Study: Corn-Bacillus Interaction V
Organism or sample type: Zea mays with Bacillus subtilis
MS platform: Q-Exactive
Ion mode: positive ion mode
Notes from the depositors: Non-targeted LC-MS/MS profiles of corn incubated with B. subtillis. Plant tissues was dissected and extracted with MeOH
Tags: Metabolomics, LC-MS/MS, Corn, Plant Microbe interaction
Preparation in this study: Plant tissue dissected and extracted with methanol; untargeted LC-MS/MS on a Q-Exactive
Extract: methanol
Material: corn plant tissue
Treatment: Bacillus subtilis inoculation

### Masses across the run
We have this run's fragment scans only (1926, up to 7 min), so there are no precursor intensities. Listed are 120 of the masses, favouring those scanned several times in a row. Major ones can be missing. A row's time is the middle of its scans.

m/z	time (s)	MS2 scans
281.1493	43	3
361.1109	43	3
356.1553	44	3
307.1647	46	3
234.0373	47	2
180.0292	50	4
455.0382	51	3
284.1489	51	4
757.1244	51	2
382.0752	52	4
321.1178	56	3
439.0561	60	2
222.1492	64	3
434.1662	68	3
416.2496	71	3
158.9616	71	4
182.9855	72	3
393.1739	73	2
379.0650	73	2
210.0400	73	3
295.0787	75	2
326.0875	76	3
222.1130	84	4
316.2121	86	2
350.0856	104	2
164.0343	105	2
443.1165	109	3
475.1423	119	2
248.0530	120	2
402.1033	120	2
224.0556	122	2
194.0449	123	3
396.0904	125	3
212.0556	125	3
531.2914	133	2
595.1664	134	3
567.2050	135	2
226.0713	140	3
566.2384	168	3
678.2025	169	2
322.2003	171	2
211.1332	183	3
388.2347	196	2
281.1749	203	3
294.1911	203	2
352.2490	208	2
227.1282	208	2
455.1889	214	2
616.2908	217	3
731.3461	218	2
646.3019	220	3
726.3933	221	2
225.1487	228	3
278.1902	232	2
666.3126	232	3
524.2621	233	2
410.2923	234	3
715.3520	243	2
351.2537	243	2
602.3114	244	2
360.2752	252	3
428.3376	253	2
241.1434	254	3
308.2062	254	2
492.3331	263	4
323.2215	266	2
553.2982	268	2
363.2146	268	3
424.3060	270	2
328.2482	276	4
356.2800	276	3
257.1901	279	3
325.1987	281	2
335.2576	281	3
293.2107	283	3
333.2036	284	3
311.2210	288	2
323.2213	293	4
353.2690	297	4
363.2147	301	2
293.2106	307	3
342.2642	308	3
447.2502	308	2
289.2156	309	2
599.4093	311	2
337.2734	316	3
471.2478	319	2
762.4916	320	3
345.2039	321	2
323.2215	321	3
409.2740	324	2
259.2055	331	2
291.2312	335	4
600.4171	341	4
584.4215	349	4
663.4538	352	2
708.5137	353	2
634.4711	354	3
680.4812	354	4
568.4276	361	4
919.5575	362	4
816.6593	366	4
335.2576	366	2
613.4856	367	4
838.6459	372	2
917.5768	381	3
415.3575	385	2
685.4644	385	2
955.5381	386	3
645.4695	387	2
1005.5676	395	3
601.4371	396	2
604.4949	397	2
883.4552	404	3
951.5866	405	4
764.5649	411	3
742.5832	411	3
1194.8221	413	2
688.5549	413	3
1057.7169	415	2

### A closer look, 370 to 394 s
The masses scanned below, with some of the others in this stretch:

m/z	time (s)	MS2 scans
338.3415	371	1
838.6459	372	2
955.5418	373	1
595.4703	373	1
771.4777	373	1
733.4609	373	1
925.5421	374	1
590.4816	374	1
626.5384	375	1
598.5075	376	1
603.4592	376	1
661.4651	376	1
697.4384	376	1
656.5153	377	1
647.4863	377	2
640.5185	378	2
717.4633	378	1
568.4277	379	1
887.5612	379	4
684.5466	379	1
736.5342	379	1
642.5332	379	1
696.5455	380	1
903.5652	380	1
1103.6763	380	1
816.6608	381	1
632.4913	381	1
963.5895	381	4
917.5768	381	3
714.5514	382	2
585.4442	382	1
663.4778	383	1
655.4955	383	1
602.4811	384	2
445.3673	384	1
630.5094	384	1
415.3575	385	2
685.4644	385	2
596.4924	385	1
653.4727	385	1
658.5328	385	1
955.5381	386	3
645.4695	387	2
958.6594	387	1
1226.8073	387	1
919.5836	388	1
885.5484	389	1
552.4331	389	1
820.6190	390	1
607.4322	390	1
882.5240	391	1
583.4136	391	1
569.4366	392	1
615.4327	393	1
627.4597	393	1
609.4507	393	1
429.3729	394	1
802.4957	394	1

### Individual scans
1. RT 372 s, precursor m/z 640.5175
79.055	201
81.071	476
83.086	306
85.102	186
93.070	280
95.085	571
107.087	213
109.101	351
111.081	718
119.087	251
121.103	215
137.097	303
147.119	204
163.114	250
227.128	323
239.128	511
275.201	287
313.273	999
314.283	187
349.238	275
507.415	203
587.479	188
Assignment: Best ion formula, uncertain: C37H70NO7+.
Peak formulas, by exact mass: m/z 349.238 C21H33O4+; m/z 314.283 C22H36N+; m/z 313.273 C19H37O3+; m/z 275.201 C18H27O2+; m/z 239.128 C13H19O4+; m/z 227.128 C12H19O4+; m/z 137.097 C9H13O+; m/z 111.081 C7H11O+; m/z 109.101 C8H13+; m/z 95.085 C7H11+; m/z 93.070 C7H9+; m/z 85.102 C6H13+; m/z 83.086 C6H11+; m/z 81.071 C6H9+; m/z 79.055 C6H7+

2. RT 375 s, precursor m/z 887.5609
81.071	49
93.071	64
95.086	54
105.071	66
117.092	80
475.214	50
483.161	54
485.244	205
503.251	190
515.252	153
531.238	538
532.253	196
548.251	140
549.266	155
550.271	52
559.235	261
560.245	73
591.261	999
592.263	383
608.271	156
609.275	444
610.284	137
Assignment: Best ion formula, uncertain: C55H73N4O6+. The selected precursor is its M+2 isotope peak.

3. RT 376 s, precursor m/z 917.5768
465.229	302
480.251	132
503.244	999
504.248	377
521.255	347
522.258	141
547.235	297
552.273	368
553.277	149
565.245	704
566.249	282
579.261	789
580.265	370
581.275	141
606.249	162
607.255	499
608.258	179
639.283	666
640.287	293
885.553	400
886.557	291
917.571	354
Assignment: Best ion formula, uncertain: C56H77N4O7+.
Candidates for C56H76N4O7 [M+H]+, with the chance of each: C=Cc1c(C)c2cc3nc(c4c5nc(cc6[nH]c(cc1[nH]2)c(C)c6CC)C(C)=C5C(=O)OC4(OC)C(=O)OC)C(CCC(=O)OCC=C(C)CCCC(C)CCCC(C)CCCC(C)C)C3C: 26%; C=Cc1c2[nH]c(c1C)C=C1N=C(C(=C(O)C(=O)OC)C3=NC(=CC4=NC(=C2)C(C)=C4CC)C(C)=C3C(=O)OC)C(CCC(=O)OCC=C(C)CCCC(C)CCCC(C)CCCC(C)C)C1C: 4%; none of these: 70%
Peak formulas, by exact mass: m/z 917.571 precursor; m/z 886.557 C55H74N4O6+•; m/z 885.553 C55H73N4O6+ loss of CH4O; m/z 639.283 C36H39N4O7+; m/z 607.255 C35H35N4O6+; m/z 606.249 C37H36NO7+; m/z 581.275 C34H37N4O5+; m/z 579.261 C34H35N4O5+; m/z 565.245 C33H33N4O5+; m/z 547.235 C33H31N4O4+

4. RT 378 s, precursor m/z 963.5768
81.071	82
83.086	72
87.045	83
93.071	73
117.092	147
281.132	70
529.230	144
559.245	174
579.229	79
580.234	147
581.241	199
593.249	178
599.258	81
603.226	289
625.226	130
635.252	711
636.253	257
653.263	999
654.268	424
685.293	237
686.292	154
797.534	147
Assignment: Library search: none. No confident formula. Fragments with one fitting formula: 93.071 C7H9+, 87.045 C4H7O2+, 83.086 C6H11+, 81.071 C6H9+.

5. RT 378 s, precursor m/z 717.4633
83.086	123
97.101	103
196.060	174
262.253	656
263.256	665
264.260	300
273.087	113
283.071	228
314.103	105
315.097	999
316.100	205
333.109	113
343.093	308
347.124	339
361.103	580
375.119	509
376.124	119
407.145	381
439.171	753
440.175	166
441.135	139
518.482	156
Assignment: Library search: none. No confident formula. Fragments with one fitting formula: 97.101 C7H13+, 83.086 C6H11+.

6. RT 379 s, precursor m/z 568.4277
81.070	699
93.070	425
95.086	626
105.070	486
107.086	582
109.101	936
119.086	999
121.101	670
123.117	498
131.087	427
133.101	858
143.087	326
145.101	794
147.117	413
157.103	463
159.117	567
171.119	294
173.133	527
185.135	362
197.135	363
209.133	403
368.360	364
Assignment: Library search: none. No confident formula. Fragments with one fitting formula: 173.133 C13H17+, 159.117 C12H15+, 147.117 C11H15+, 145.101 C11H13+, 123.117 C9H15+, 119.086 C9H11+, 109.101 C8H13+, 107.086 C8H11+, 105.070 C8H9+, 95.086 C7H11+, 93.070 C7H9+, 81.070 C6H9+.

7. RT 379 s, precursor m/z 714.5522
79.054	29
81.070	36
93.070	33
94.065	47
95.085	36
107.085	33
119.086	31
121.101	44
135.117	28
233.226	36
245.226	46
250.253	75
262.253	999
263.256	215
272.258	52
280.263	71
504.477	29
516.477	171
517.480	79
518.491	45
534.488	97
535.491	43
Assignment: Tentatively the lipid HexCer 34:2;O3 (C40H75NO9, [M+H]+).
Peak formulas, by exact mass: m/z 534.488 C34H64NO3+; m/z 518.491 C34H64NO2+; m/z 516.477 C34H62NO2+; m/z 280.263 C18H34NO+; m/z 272.258 C16H34NO2+; m/z 262.253 C18H32N+; m/z 250.253 C17H32N+; m/z 245.226 C18H29+; m/z 94.065 C6H8N+

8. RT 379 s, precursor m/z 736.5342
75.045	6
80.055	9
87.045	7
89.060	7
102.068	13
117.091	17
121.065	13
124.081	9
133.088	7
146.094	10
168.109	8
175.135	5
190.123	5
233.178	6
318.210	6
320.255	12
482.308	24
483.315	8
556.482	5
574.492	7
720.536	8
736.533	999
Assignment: Appears at about the same time as scan 7, and the two masses fit one molecule, C40H75NO9, as [M+H]+ there and [M+Na]+ here. Tentatively the lipid HexCer 34:2;O3 (C40H75NO9, [M+Na]+).
Peak formulas, by exact mass: m/z 736.533 precursor; m/z 482.308 C24H45NNaO7+; m/z 320.255 C18H35NNaO2+; m/z 233.178 C15H23NO+•; m/z 190.123 C12H16NO+; m/z 175.135 C12H17N+•; m/z 146.094 C8H13NNa+; m/z 121.065 C8H9O+; m/z 117.091 C6H13O2+; m/z 87.045 C4H7O2+; m/z 75.045 C3H7O2+

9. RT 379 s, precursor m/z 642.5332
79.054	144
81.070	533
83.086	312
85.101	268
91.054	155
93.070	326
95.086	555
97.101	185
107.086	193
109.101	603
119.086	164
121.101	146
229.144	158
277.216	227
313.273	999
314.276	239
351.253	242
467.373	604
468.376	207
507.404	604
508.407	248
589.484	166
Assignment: Best ion formula, uncertain: C37H72NO7+.
Peak formulas, by exact mass: m/z 589.484 C37H65O5+ loss of 2 H2O + NH3; m/z 467.373 C28H51O5+; m/z 351.253 C21H35O4+; m/z 313.273 C19H37O3+; m/z 277.216 C18H29O2+; m/z 229.144 C12H21O4+; m/z 119.086 C9H11+; m/z 109.101 C8H13+; m/z 107.086 C8H11+; m/z 97.101 C7H13+; m/z 95.086 C7H11+; m/z 93.070 C7H9+; m/z 91.054 C7H7+; m/z 85.101 C6H13+; m/z 83.086 C6H11+; m/z 81.070 C6H9+; m/z 79.054 C6H7+

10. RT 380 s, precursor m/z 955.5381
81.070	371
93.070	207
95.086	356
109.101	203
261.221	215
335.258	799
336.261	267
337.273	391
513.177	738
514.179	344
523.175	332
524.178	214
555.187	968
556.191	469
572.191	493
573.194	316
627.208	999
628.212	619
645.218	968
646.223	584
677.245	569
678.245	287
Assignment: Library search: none. No confident formula. Fragments with one fitting formula: 109.101 C8H13+, 95.086 C7H11+, 93.070 C7H9+, 81.070 C6H9+.

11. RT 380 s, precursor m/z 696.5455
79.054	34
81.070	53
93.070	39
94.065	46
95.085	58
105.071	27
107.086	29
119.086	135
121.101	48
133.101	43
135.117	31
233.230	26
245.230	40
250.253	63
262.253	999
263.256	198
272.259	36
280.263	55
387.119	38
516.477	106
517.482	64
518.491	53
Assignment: Tentatively the lipid HexCer 34:3;O2 (C40H73NO8, [M+H]+).
Peak formulas, by exact mass: m/z 518.491 C34H64NO2+; m/z 517.482 C31H65O5+; m/z 516.477 C34H62NO2+; m/z 280.263 C18H34NO+; m/z 262.253 C18H32N+; m/z 250.253 C17H32N+; m/z 119.086 C9H11+; m/z 95.085 C7H11+; m/z 94.065 C6H8N+; m/z 81.070 C6H9+

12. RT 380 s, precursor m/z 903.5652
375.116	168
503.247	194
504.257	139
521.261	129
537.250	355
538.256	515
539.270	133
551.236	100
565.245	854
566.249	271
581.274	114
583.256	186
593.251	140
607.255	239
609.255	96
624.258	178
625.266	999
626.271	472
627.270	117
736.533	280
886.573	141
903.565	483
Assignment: Best ion formula, uncertain: C55H75N4O7+. A better scan would help confirm this.
Peak formulas, by exact mass: m/z 903.565 precursor; m/z 625.266 C35H37N4O7+; m/z 624.258 C35H36N4O7+•; m/z 607.255 C35H35N4O6+; m/z 593.251 C37H37O7+; m/z 583.256 C33H35N4O6+; m/z 581.274 C34H37N4O5+; m/z 565.245 C33H33N4O5+; m/z 539.270 C37H35N2O2+; m/z 537.250 C32H33N4O4+; m/z 504.257 C25H36N4O7+•; m/z 503.247 C32H31N4O2+

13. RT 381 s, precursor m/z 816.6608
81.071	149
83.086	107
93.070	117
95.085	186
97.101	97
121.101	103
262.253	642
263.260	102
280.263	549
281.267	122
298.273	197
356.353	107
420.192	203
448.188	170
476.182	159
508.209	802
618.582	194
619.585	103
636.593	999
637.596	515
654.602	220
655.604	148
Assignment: Tentatively the lipid HexCer 40:1;O4 (C46H89NO10, [M+H]+). A better scan would help confirm this.
Peak formulas, by exact mass: m/z 655.604 C44H79O3+; m/z 654.602 C40H80NO5+; m/z 637.596 C44H77O2+; m/z 636.593 C40H78NO4+; m/z 619.585 C44H75O+; m/z 618.582 C40H76NO3+; m/z 356.353 C22H46NO2+; m/z 298.273 C18H36NO2+; m/z 280.263 C18H34NO+; m/z 262.253 C18H32N+; m/z 97.101 C7H13+; m/z 95.085 C7H11+; m/z 93.070 C7H9+; m/z 83.086 C6H11+; m/z 81.071 C6H9+

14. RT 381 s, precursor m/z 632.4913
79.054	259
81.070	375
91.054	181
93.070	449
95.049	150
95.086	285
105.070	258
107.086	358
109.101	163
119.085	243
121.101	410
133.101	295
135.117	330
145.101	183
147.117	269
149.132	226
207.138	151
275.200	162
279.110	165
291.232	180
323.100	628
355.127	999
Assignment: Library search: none. No confident formula. Fragments with one fitting formula: 149.132 C11H17+, 147.117 C11H15+, 145.101 C11H13+, 135.117 C10H15+, 119.085 C9H11+, 109.101 C8H13+, 107.086 C8H11+, 105.070 C8H9+, 95.086 C7H11+, 95.049 C6H7O+, 93.070 C7H9+, 91.054 C7H7+, 81.070 C6H9+, 79.054 C6H7+.

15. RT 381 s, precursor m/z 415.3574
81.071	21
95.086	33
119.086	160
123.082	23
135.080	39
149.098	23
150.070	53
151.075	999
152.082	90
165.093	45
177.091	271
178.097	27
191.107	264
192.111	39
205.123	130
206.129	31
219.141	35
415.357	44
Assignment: Best ion formula, uncertain: C28H47O2+. Class: Prenol lipids.
Candidates for C28H46O2 [M+H]+, with the chance of each: CC(C)=CCCC(C)CCCC(C)CCCC1(C)CCc2cc(O)c(C)c(C)c2O1: 28%; CC(C)=CCCC(C)CCCC(C)CCCC1(C)CCc2c(C)c(O)cc(C)c2O1: 13%; none of these: 59%
Peak formulas, by exact mass: m/z 415.357 precursor; m/z 205.123 C13H17O2+; m/z 191.107 C12H15O2+; m/z 177.091 C11H13O2+; m/z 151.075 C9H11O2+; m/z 119.086 C9H11+

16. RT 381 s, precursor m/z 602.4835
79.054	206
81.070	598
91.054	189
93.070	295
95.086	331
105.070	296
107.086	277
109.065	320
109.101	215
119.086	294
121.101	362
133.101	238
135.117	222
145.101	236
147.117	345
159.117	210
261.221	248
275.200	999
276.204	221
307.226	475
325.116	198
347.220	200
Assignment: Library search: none. No confident formula. Fragments with one fitting formula: 159.117 C12H15+, 147.117 C11H15+, 145.101 C11H13+, 135.117 C10H15+, 119.086 C9H11+, 109.101 C8H13+, 107.086 C8H11+, 105.070 C8H9+, 95.086 C7H11+, 93.070 C7H9+, 91.054 C7H7+, 81.070 C6H9+, 79.054 C6H7+.

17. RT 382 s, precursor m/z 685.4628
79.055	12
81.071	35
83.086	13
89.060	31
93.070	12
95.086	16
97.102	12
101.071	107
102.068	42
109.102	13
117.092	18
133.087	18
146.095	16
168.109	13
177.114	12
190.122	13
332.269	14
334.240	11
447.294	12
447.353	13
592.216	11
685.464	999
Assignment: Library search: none. No confident formula. Fragments with one fitting formula: 117.092 C6H13O2+, 109.102 C8H13+, 101.071 C4H9N2O+, 97.102 C7H13+, 95.086 C7H11+, 93.070 C7H9+, 89.060 C4H9O2+, 83.086 C6H11+, 81.071 C6H9+, 79.055 C6H7+.

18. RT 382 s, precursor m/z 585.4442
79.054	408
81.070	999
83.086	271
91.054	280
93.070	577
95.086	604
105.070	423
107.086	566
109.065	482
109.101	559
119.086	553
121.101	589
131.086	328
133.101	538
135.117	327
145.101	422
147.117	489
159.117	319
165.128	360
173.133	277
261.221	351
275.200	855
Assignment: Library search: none. No confident formula. Fragments with one fitting formula: 173.133 C13H17+, 159.117 C12H15+, 147.117 C11H15+, 145.101 C11H13+, 135.117 C10H15+, 131.086 C10H11+, 119.086 C9H11+, 109.101 C8H13+, 107.086 C8H11+, 105.070 C8H9+, 95.086 C7H11+, 93.070 C7H9+, 91.054 C7H7+, 83.086 C6H11+, 81.070 C6H9+, 79.054 C6H7+.

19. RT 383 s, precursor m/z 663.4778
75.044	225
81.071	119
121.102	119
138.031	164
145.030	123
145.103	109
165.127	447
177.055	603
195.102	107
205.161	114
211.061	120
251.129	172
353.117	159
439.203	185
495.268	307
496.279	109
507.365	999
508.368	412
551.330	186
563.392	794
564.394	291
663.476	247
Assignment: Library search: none. No confident formula. Fragments with one fitting formula: 81.071 C6H9+, 75.044 C3H7O2+.

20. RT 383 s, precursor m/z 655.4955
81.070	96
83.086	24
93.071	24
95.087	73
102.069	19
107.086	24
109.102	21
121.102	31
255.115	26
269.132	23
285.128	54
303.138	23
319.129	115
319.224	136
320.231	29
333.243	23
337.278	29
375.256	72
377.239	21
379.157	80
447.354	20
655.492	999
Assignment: Likely formula C39H68O6 ([M+Na]+, ion C39H68NaO6+). A better scan would help confirm this.
Peak formulas, by exact mass: m/z 655.492 precursor; m/z 333.243 C21H33O3+; m/z 319.224 C18H32NaO3+; m/z 109.102 C8H13+; m/z 107.086 C8H11+; m/z 95.087 C7H11+; m/z 93.071 C7H9+; m/z 83.086 C6H11+; m/z 81.070 C6H9+

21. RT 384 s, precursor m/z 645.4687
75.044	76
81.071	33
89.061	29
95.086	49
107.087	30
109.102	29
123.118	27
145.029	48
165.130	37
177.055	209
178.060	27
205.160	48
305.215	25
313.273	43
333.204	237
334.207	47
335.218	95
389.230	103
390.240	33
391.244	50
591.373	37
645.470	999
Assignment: Best ion formula, uncertain: C37H66NaO7+. A better scan would help confirm this.
Candidates for C37H66O7 [M+Na]+, with the chance of each: Bullatacin, CCCCCCCCCCC(O)C1CCC(C2CCC(C(O)CCCCCCCCCCC(O)CC3=CC(C)OC3=O)O2)O1: 18%; Squamocin, CCCCCCC(O)CCCC(O)C1CCC(C2CCC(C(O)CCCCCCCCCCCCC3=CC(C)OC3=O)O2)O1: 5%; Squamostatin-D, CCCCCCCCCCC(O)C1CCC(C(O)CCC(O)C2CCC(CCCCCCCCCC3=CC(C)OC3=O)O2)O1: 4%; none of these: 73%
Peak formulas, by exact mass: m/z 645.470 precursor; m/z 391.244 C21H36NaO5+; m/z 390.240 C21H35NaO5+•; m/z 389.230 C21H34NaO5+; m/z 335.218 C18H32NaO4+; m/z 333.204 C18H30NaO4+; m/z 313.273 C19H37O3+; m/z 205.160 C14H21O+; m/z 177.055 C10H9O3+; m/z 145.029 C9H5O2+; m/z 95.086 C7H11+; m/z 81.071 C6H9+; m/z 75.044 C3H7O2+

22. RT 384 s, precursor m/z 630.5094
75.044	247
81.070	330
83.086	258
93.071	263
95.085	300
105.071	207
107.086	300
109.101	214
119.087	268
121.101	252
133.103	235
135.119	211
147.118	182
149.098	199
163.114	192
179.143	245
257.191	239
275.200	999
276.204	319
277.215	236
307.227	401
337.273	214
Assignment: Likely formula C39H64O5 ([M+NH4]+, ion C39H68NO5+).
Peak formulas, by exact mass: m/z 337.273 C21H37O3+; m/z 307.227 C19H31O3+; m/z 277.215 C18H29O2+; m/z 275.200 C18H27O2+; m/z 257.191 C18H25O+; m/z 179.143 C12H19O+; m/z 109.101 C8H13+; m/z 107.086 C8H11+; m/z 95.085 C7H11+; m/z 93.071 C7H9+; m/z 83.086 C6H11+; m/z 81.070 C6H9+; m/z 75.044 C3H7O2+

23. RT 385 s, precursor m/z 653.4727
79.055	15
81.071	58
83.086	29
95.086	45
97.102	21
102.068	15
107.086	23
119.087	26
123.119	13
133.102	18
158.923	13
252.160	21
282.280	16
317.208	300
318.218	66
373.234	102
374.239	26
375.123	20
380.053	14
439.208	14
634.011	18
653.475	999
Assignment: Likely formula C39H66O6 ([M+Na]+, ion C39H66NaO6+).
Peak formulas, by exact mass: m/z 653.475 precursor; m/z 373.234 C21H34NaO4+; m/z 317.208 C18H30NaO3+; m/z 119.087 C9H11+; m/z 107.086 C8H11+; m/z 95.086 C7H11+; m/z 83.086 C6H11+; m/z 81.071 C6H9+; m/z 79.055 C6H7+

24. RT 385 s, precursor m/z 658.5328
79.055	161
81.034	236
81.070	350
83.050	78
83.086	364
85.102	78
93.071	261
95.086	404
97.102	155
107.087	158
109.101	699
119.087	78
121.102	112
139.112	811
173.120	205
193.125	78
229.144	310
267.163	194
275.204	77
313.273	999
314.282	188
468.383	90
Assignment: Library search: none. No confident formula. Fragments with one fitting formula: 109.101 C8H13+, 97.102 C7H13+, 95.086 C7H11+, 93.071 C7H9+, 85.102 C6H13+, 83.086 C6H11+, 83.050 C5H7O+, 81.070 C6H9+, 81.034 C5H5O+, 79.055 C6H7+.

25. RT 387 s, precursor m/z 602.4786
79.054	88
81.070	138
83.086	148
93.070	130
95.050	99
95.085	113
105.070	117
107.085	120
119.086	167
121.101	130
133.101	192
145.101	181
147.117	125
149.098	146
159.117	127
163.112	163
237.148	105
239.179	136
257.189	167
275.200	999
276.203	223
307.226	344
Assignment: Best ion formula, uncertain: C37H64NO5+.
Peak formulas, by exact mass: m/z 307.226 C19H31O3+; m/z 275.200 C18H27O2+; m/z 257.189 C18H25O+; m/z 239.179 C18H23+; m/z 237.148 C14H21O3+; m/z 163.112 C11H15O+; m/z 159.117 C12H15+; m/z 147.117 C11H15+; m/z 145.101 C11H13+; m/z 119.086 C9H11+; m/z 107.085 C8H11+; m/z 105.070 C8H9+; m/z 95.085 C7H11+; m/z 95.050 C6H7O+; m/z 93.070 C7H9+; m/z 83.086 C6H11+; m/z 81.070 C6H9+; m/z 79.054 C6H7+

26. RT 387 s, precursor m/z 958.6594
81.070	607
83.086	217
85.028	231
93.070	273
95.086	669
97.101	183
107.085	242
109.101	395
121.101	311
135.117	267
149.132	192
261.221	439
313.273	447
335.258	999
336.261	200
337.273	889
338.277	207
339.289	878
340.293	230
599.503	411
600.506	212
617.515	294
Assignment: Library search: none. No confident formula. Fragments with one fitting formula: 149.132 C11H17+, 135.117 C10H15+, 109.101 C8H13+, 107.085 C8H11+, 97.101 C7H13+, 95.086 C7H11+, 93.070 C7H9+, 85.028 C4H5O2+, 83.086 C6H11+, 81.070 C6H9+.

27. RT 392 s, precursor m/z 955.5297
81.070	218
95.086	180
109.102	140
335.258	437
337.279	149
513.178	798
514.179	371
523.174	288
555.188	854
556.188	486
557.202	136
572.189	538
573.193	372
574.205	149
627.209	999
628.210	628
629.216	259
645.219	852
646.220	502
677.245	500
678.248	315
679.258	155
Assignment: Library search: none. No confident formula. Fragments with one fitting formula: 95.086 C7H11+, 81.070 C6H9+.

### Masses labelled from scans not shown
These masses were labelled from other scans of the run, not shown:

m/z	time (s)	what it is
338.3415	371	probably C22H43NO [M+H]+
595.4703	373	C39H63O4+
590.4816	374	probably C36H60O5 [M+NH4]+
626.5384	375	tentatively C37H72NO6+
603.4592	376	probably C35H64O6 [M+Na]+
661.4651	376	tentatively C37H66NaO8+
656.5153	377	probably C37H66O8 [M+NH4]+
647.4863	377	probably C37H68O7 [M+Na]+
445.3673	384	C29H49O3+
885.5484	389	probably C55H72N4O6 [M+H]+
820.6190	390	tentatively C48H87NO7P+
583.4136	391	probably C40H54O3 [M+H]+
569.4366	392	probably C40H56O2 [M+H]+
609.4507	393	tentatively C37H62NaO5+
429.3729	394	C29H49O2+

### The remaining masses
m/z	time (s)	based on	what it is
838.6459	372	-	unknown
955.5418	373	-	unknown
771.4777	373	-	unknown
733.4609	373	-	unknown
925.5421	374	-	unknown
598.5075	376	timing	probably [M+NH4]+ of the molecule that gives 603.4592 (C35H64O6)
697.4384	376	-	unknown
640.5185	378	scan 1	tentatively C37H70NO7+
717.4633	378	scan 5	unknown
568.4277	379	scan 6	unknown
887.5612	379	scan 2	perhaps an isotope peak of C55H73N4O6+
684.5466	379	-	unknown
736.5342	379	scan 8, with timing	probably [M+Na]+ of the molecule that gives 714.5514 (tentatively HexCer 34:2;O3)
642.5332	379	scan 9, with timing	probably [M+NH4]+ of the molecule that gives 647.4863 (C37H68O7)
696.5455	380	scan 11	tentatively HexCer 34:3;O2, C40H73NO8 [M+H]+
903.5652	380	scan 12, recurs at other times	tentatively C55H75N4O7+ (perhaps background, or a peak's tail)
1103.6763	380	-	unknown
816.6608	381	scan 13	tentatively HexCer 40:1;O4, C46H89NO10 [M+H]+
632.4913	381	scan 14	unknown
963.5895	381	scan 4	unknown
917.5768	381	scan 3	tentatively C56H77N4O7+
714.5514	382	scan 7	tentatively HexCer 34:2;O3, C40H75NO9 [M+H]+
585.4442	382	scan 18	unknown
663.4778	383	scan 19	unknown
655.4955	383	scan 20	probably C39H68O6 [M+Na]+
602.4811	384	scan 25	tentatively C37H64NO5+
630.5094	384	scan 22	probably C39H64O5 [M+NH4]+
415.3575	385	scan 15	tentatively C28H47O2+
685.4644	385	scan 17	unknown
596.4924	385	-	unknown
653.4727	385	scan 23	probably C39H66O6 [M+Na]+
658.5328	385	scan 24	unknown
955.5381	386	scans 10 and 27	unknown
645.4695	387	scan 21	tentatively C37H66NaO7+
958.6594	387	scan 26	unknown
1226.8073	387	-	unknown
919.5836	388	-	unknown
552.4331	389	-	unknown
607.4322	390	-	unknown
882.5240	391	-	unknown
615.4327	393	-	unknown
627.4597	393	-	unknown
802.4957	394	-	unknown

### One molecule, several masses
- At 376 s, 2 masses probably come from one molecule, C35H64O6: 603.4592 [M+Na]+ and 598.5075 [M+NH4]+.
- At 377 s, 2 masses probably come from one molecule, C37H68O7: 647.4863 [M+Na]+ and 642.5332 [M+NH4]+.
- At 382 s, 2 masses probably come from one molecule, tentatively HexCer 34:2;O3 (C40H75NO9): 714.5514 [M+H]+ and 736.5342 [M+Na]+.